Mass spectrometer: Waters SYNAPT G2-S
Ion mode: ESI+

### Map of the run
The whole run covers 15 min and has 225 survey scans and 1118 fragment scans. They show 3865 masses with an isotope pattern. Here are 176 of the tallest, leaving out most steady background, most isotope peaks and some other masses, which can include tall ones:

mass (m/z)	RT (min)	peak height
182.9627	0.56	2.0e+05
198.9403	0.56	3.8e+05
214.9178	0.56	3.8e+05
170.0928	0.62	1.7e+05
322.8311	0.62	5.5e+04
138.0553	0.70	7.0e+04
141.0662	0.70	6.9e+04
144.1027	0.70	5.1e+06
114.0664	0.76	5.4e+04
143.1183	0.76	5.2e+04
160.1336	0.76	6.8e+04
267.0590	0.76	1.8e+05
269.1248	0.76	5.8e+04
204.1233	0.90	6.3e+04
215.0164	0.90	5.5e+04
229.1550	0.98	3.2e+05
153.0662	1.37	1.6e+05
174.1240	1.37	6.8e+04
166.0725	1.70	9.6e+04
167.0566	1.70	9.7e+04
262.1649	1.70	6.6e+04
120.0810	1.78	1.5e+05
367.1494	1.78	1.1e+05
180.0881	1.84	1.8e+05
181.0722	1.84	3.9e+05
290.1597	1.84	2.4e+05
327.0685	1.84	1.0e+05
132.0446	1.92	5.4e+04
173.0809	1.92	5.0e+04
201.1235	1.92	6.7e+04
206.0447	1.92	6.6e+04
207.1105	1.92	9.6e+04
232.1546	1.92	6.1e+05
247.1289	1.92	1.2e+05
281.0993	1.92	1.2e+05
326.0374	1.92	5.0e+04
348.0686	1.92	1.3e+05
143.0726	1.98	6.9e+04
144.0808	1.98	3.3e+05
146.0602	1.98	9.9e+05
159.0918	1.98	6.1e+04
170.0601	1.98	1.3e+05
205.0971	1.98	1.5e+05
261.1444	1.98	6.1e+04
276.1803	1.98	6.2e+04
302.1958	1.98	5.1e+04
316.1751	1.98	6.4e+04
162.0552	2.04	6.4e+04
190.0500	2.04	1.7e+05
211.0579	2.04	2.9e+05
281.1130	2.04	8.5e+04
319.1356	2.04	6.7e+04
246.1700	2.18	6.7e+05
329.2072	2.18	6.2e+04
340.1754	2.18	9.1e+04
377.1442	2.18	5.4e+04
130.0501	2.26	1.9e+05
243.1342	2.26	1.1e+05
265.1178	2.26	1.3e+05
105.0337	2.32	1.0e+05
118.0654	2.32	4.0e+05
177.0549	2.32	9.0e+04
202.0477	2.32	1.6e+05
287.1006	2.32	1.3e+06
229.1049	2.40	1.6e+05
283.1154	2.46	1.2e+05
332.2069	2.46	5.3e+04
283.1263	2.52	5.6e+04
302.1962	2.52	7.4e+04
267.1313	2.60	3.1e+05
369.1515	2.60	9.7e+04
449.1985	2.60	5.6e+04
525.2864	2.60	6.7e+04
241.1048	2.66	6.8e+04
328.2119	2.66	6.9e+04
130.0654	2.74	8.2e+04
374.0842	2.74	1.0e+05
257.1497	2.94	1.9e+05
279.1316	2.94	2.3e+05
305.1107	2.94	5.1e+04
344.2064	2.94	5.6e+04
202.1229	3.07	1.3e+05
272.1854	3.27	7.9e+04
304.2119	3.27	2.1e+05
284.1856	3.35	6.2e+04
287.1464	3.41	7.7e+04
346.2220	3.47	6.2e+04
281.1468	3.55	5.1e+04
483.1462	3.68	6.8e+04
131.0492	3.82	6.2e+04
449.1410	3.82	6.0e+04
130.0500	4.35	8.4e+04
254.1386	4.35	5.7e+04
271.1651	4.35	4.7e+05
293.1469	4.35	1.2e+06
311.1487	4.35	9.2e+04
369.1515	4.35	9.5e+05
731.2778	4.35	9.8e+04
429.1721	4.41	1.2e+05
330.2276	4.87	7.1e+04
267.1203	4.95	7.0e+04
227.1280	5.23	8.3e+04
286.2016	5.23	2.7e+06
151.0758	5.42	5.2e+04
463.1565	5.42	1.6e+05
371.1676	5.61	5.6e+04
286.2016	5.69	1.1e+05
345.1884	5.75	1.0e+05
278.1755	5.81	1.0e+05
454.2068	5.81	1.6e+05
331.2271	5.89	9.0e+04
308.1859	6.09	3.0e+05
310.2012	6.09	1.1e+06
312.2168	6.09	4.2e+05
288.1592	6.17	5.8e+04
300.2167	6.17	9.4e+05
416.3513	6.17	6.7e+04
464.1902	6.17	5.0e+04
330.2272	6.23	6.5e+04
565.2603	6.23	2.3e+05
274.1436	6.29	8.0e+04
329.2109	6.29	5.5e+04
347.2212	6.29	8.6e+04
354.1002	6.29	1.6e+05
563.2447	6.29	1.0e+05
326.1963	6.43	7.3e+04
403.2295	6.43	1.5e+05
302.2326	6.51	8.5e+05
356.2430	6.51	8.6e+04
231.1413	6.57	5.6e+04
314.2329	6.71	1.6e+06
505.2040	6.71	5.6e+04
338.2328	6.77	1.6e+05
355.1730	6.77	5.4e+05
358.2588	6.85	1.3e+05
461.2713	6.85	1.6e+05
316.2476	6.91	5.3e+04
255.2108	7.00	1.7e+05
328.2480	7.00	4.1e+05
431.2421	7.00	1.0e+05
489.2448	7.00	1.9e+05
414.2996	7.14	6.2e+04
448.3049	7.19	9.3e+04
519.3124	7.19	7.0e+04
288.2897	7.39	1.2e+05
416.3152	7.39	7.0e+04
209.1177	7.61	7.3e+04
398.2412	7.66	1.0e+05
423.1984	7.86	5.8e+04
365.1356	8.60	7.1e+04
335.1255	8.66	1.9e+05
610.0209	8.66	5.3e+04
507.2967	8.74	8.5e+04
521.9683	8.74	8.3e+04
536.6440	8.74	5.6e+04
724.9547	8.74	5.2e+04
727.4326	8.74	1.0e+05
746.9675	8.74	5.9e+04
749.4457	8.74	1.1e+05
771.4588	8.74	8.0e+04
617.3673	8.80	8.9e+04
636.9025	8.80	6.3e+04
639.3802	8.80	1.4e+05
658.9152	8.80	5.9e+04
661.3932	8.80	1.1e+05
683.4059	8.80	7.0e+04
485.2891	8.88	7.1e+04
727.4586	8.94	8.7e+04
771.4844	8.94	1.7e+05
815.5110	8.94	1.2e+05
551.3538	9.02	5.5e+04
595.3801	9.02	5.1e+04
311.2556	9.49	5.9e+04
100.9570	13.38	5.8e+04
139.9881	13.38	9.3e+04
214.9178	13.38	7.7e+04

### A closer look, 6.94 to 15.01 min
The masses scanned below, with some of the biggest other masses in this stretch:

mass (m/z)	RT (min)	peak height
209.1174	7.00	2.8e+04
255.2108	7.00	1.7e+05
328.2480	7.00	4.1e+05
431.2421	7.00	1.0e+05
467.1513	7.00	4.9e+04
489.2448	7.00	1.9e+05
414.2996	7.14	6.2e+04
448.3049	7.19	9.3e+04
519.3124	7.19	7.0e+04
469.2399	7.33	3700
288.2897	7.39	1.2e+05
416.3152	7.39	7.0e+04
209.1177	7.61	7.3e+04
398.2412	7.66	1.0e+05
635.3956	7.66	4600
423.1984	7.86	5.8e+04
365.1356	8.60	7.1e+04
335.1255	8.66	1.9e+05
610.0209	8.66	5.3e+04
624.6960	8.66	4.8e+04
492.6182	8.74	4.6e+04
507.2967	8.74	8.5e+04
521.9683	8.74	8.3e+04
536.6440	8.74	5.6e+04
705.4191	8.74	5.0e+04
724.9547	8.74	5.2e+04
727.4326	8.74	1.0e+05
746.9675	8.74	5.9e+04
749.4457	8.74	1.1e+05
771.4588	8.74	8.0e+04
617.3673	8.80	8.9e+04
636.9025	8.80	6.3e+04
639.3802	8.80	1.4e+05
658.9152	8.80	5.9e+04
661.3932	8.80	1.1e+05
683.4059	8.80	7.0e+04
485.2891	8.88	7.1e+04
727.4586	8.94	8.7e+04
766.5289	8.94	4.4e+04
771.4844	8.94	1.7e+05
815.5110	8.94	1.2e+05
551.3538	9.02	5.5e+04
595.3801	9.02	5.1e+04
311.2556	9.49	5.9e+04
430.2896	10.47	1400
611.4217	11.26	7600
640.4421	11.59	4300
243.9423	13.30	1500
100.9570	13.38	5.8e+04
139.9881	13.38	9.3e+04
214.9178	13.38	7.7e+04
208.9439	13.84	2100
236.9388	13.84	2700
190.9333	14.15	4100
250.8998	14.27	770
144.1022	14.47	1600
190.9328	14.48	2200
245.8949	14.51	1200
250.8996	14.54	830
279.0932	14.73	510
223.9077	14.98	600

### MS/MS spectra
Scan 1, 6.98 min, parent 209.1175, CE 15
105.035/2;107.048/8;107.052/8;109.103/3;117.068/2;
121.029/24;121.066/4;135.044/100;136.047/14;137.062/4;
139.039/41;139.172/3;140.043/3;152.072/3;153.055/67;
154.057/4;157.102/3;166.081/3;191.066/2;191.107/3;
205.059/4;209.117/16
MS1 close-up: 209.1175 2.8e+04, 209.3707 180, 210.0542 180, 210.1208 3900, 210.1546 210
Ion formula C12H17O3+; adduct and structure open. Confidence 1.00.
Peak assignments:
107.048 C7H7O+
121.029 C7H5O2+
121.066 C8H9O+
135.044 C8H7O2+
139.039 C7H7O3+
153.055 C8H9O3+
209.117 precursor

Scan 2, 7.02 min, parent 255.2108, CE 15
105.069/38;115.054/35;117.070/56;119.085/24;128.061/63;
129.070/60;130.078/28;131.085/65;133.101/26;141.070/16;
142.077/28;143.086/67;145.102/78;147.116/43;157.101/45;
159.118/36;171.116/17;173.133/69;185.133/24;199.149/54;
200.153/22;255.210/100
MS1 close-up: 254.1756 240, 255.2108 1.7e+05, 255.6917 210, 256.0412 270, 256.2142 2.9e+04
Ion formula C19H27+; adduct and structure open. Confidence 0.98.
Peak assignments:
105.069 C8H9+
115.054 C9H7+
117.070 C9H9+
119.085 C9H11+
129.070 C10H9+
131.085 C10H11+
133.101 C10H13+
141.070 C11H9+
143.086 C11H11+
145.102 C11H13+
147.116 C11H15+
157.101 C12H13+
159.118 C12H15+
171.116 C13H15+
173.133 C13H17+
185.133 C14H17+
199.149 C15H19+
255.210 precursor

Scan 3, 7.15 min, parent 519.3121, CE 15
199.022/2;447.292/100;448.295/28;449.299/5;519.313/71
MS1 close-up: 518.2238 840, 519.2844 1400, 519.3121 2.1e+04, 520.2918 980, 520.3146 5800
C24H48NaO10+; most likely C24H48O10 as [M+Na]+. No structure assigned. Confidence 0.79. Class: Carboxylic acids and derivatives. This scan alone may not settle the call.
Candidates for C24H48O10 [M+Na]+, with the chance of each:
CC(O)COC(C)COC(C)COC(C)COC(C)COC(C)COC(C)COCCC(=O)O, p=0.16
CC(O)COC(C)COC(C)COC(C)COC(C)COC(C)COC(C)COC(C)C(=O)O (in silico), p=0.03
not listed, p=0.81

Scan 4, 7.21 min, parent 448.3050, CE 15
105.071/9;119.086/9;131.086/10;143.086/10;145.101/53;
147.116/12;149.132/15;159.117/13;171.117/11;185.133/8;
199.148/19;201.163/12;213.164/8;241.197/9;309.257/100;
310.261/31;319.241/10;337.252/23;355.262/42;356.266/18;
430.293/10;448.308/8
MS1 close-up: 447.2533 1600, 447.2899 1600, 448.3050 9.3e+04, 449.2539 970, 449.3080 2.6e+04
C26H42NO5+; most likely C26H41NO5 as [M+H]+. No structure assigned. Confidence 0.94. Class: Steroids and steroid derivatives.
Peak assignments:
105.071 C8H9+
119.086 C9H11+
131.086 C10H11+
143.086 C11H11+
145.101 C11H13+
147.116 C11H15+
149.132 C11H17+
159.117 C12H15+
171.117 C13H15+
185.133 C14H17+
199.148 C15H19+
201.163 C15H21+
213.164 C16H21+
241.197 C18H25+
309.257 C23H33+
319.241 C24H31+
337.252 C24H33O+
355.262 C24H35O2+
430.293 C26H40NO4+
448.308 precursor
Candidates for C26H41NO5 [M+H]+, with the chance of each:
CC(CCC(=O)NCC(=O)O)C1CCC2C3CCC4CC(O)CCC4(C)C3CC(=O)C12C (in silico), p=0.12
not listed, p=0.88

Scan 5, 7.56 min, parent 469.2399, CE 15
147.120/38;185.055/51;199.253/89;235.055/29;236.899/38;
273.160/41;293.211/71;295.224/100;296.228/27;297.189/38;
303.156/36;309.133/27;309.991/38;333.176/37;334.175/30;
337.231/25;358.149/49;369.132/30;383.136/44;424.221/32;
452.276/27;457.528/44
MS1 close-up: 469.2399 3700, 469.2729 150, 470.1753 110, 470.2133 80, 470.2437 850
Neutral losses: CH3NO to 424.221, C6H8O6 to 293.211. No confident formula. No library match.

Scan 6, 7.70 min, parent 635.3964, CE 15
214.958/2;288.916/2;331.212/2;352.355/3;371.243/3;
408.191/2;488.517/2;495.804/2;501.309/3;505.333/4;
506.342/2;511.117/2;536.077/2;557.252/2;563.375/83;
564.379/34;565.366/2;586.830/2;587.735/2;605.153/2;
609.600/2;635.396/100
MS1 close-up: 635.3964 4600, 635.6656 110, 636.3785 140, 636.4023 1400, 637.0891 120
Ranked ion formulas (unconfirmed): C40H51N4O3+ 0.13. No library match.

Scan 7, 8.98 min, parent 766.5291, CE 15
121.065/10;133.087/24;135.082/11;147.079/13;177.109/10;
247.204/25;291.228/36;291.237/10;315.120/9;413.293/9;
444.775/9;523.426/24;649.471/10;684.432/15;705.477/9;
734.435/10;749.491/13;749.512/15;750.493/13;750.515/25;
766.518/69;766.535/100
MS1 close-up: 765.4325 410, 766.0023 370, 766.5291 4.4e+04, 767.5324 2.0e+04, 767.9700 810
Ion formula probably C39H76NO13+. The call may need more than this one scan.

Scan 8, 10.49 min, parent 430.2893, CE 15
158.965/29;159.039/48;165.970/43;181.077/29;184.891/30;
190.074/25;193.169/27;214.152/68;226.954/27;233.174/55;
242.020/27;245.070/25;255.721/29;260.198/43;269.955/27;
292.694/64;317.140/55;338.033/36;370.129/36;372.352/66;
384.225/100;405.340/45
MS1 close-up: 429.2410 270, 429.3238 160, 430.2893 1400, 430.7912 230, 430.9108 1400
Ion formula probably C24H41NNaO4+. This ion alone may not settle the call. Some main peaks are unassigned, so the spectrum may be mixed. The spectrum may be mixed.

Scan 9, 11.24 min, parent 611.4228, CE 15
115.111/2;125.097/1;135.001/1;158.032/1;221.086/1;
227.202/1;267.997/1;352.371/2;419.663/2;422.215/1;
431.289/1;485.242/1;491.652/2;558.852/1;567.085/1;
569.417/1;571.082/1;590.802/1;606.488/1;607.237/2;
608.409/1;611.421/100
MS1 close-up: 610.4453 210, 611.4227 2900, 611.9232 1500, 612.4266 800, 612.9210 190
Reads as multiply charged ion. This ion alone may not settle the call. Confidence 0.90.

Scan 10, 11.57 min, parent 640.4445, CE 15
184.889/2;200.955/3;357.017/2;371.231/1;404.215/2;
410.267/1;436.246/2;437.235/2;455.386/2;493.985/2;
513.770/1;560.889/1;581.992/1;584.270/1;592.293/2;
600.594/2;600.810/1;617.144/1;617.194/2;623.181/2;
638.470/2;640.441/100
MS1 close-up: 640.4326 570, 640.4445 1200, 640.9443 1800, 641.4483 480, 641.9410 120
Reads as multiply charged ion. This ion alone may not settle the call. Confidence 0.90. The spectrum may be mixed.

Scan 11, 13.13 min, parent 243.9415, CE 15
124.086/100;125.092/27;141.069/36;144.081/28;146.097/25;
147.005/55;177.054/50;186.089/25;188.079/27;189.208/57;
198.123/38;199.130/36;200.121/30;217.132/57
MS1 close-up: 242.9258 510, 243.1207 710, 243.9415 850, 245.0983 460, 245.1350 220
No confident formula. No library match. The spectrum may be mixed.

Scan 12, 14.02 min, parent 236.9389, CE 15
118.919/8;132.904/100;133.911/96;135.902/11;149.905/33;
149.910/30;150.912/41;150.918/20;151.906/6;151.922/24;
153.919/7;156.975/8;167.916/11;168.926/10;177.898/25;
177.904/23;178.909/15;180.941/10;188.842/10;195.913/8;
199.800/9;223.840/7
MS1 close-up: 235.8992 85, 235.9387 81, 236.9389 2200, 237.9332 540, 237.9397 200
Reads as inorganic or metal-containing ion. Confidence 0.80.

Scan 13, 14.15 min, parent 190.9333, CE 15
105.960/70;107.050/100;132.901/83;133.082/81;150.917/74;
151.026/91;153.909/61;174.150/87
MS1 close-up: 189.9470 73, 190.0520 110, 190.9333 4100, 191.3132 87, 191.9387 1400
Reads as inorganic or metal-containing ion. This scan alone may not settle the call. Confidence 0.78.

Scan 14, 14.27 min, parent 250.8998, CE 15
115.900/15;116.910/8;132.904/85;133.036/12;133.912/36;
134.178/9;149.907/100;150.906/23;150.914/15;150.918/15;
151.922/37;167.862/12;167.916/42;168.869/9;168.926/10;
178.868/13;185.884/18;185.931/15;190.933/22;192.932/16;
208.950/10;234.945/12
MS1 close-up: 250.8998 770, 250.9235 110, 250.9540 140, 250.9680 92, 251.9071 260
Reads as inorganic or metal-containing ion. Confidence 0.80. The spectrum may be mixed.

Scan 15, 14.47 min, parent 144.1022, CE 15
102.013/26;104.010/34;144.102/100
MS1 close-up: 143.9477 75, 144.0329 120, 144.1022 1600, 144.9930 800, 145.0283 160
Ion formula probably C7H14NO2+. This scan alone may not settle the call.

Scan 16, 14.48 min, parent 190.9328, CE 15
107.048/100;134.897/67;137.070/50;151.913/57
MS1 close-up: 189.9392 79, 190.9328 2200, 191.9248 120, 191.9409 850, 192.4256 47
Reads as inorganic or metal-containing ion. This scan alone may not settle the call. Confidence 0.78.

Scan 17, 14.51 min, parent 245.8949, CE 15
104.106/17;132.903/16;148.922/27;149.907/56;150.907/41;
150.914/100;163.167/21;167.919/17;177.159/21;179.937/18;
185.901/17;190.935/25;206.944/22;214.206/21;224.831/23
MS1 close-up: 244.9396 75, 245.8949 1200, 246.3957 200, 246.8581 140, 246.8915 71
Reads as inorganic or metal-containing ion. This scan alone may not settle the call. Confidence 0.78.

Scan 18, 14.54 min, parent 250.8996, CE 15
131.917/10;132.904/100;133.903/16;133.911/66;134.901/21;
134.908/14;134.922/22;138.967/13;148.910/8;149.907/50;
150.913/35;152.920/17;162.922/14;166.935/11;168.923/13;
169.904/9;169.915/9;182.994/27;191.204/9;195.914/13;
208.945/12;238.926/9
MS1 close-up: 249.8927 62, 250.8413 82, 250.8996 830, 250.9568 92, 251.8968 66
Reads as inorganic or metal-containing ion. This scan alone may not settle the call. Confidence 0.78.

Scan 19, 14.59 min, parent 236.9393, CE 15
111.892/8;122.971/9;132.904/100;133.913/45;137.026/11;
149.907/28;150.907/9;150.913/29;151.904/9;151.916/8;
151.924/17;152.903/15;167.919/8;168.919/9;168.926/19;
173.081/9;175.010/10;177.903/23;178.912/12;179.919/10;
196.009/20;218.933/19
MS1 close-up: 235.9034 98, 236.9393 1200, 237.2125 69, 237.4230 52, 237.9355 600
Reads as inorganic or metal-containing ion. Confidence 0.80.

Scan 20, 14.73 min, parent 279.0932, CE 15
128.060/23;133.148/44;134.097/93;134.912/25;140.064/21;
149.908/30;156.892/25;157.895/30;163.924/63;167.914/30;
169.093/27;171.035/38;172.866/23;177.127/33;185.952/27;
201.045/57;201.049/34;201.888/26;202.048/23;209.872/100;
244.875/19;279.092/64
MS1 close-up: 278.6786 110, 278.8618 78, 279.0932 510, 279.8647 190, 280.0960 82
Ion formula probably C18H16OP+. This scan alone may not settle the call. Some main peaks are unassigned, so the spectrum may be mixed. The spectrum may be mixed.

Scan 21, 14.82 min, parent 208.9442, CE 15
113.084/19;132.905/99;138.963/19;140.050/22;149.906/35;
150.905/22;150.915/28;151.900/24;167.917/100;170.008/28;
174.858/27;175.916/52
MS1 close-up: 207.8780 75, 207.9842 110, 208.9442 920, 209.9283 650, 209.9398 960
Reads as inorganic or metal-containing ion. This scan alone may not settle the call. Confidence 0.78.

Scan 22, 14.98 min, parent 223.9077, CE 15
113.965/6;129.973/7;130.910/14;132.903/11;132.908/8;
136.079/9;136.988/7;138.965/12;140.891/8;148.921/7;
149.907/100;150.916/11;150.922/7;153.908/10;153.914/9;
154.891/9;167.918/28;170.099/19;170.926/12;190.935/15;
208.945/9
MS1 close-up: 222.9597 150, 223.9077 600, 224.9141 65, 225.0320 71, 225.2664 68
Reads as inorganic or metal-containing ion. This scan alone may not settle the call. Confidence 0.78.

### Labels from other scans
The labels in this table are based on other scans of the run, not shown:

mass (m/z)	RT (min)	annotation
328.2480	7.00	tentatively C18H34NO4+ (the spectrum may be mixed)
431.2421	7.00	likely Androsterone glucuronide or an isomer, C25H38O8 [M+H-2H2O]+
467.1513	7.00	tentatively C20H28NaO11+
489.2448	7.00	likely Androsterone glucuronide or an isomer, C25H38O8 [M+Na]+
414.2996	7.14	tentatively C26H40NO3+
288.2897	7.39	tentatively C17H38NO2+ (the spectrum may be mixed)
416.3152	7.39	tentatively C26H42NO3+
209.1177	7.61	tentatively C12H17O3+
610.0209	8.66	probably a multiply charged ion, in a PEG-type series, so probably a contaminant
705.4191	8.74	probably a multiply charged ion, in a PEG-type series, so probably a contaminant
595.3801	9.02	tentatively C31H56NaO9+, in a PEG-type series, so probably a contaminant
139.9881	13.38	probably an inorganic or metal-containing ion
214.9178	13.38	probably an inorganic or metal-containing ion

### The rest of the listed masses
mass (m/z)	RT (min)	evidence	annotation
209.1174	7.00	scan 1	C12H17O3+
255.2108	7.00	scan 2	C19H27+
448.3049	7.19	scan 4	probably C26H41NO5 [M+H]+
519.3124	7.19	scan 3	probably C24H48O10 [M+Na]+
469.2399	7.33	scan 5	not assigned
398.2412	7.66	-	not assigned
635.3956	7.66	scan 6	not assigned
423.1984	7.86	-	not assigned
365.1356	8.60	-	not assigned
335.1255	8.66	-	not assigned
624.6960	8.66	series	probably an ethoxylated polymer, one of a series 44.026 Da apart in neutral mass
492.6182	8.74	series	probably an ethoxylated polymer, one of a series 44.026 Da apart in neutral mass
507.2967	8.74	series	probably an ethoxylated polymer, one of a series 44.026 Da apart in neutral mass
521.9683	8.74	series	probably an ethoxylated polymer, one of a series 44.026 Da apart in neutral mass
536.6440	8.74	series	probably an ethoxylated polymer, one of a series 44.026 Da apart in neutral mass
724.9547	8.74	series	probably an ethoxylated polymer, one of a series 44.026 Da apart in neutral mass
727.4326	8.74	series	probably an ethoxylated polymer, one of a series 44.026 Da apart in neutral mass
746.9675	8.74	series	probably an ethoxylated polymer, one of a series 44.026 Da apart in neutral mass
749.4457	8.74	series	probably an ethoxylated polymer, one of a series 44.026 Da apart in neutral mass
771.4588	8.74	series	probably an ethoxylated polymer, one of a series 44.026 Da apart in neutral mass
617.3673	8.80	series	probably an ethoxylated polymer, one of a series 44.026 Da apart in neutral mass
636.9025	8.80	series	probably an ethoxylated polymer, one of a series 44.026 Da apart in neutral mass
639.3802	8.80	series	probably an ethoxylated polymer, one of a series 44.026 Da apart in neutral mass
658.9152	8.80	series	probably an ethoxylated polymer, one of a series 44.026 Da apart in neutral mass
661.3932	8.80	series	probably an ethoxylated polymer, one of a series 44.026 Da apart in neutral mass
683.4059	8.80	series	probably an ethoxylated polymer, one of a series 44.026 Da apart in neutral mass
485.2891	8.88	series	probably an ethoxylated polymer, one of a series 44.026 Da apart in neutral mass
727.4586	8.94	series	probably an ethoxylated polymer, one of a series 44.026 Da apart in neutral mass
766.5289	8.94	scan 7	tentatively C39H76NO13+, in a PEG-type series, so probably a contaminant
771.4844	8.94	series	probably an ethoxylated polymer, one of a series 44.026 Da apart in neutral mass
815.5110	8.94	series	probably an ethoxylated polymer, one of a series 44.026 Da apart in neutral mass
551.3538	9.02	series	probably an ethoxylated polymer, one of a series 44.026 Da apart in neutral mass
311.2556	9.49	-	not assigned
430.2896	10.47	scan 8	tentatively C24H41NNaO4+ (the spectrum may be mixed)
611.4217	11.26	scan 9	probably a multiply charged ion
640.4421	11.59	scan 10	probably a multiply charged ion
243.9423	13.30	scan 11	not assigned
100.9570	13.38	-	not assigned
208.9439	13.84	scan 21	probably an inorganic or metal-containing ion
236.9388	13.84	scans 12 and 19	probably an inorganic or metal-containing ion
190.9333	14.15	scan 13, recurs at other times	probably an inorganic or metal-containing ion (perhaps background, or a peak's tail)
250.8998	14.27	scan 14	probably an inorganic or metal-containing ion
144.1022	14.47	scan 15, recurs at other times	tentatively C7H14NO2+ (perhaps background, or a peak's tail)
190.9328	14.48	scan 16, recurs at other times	probably an inorganic or metal-containing ion (perhaps background, or a peak's tail)
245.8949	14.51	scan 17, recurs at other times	probably an inorganic or metal-containing ion (perhaps background, or a peak's tail)
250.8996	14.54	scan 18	probably an inorganic or metal-containing ion
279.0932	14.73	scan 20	tentatively C18H16OP+ (the spectrum may be mixed)
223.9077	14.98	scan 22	probably an inorganic or metal-containing ion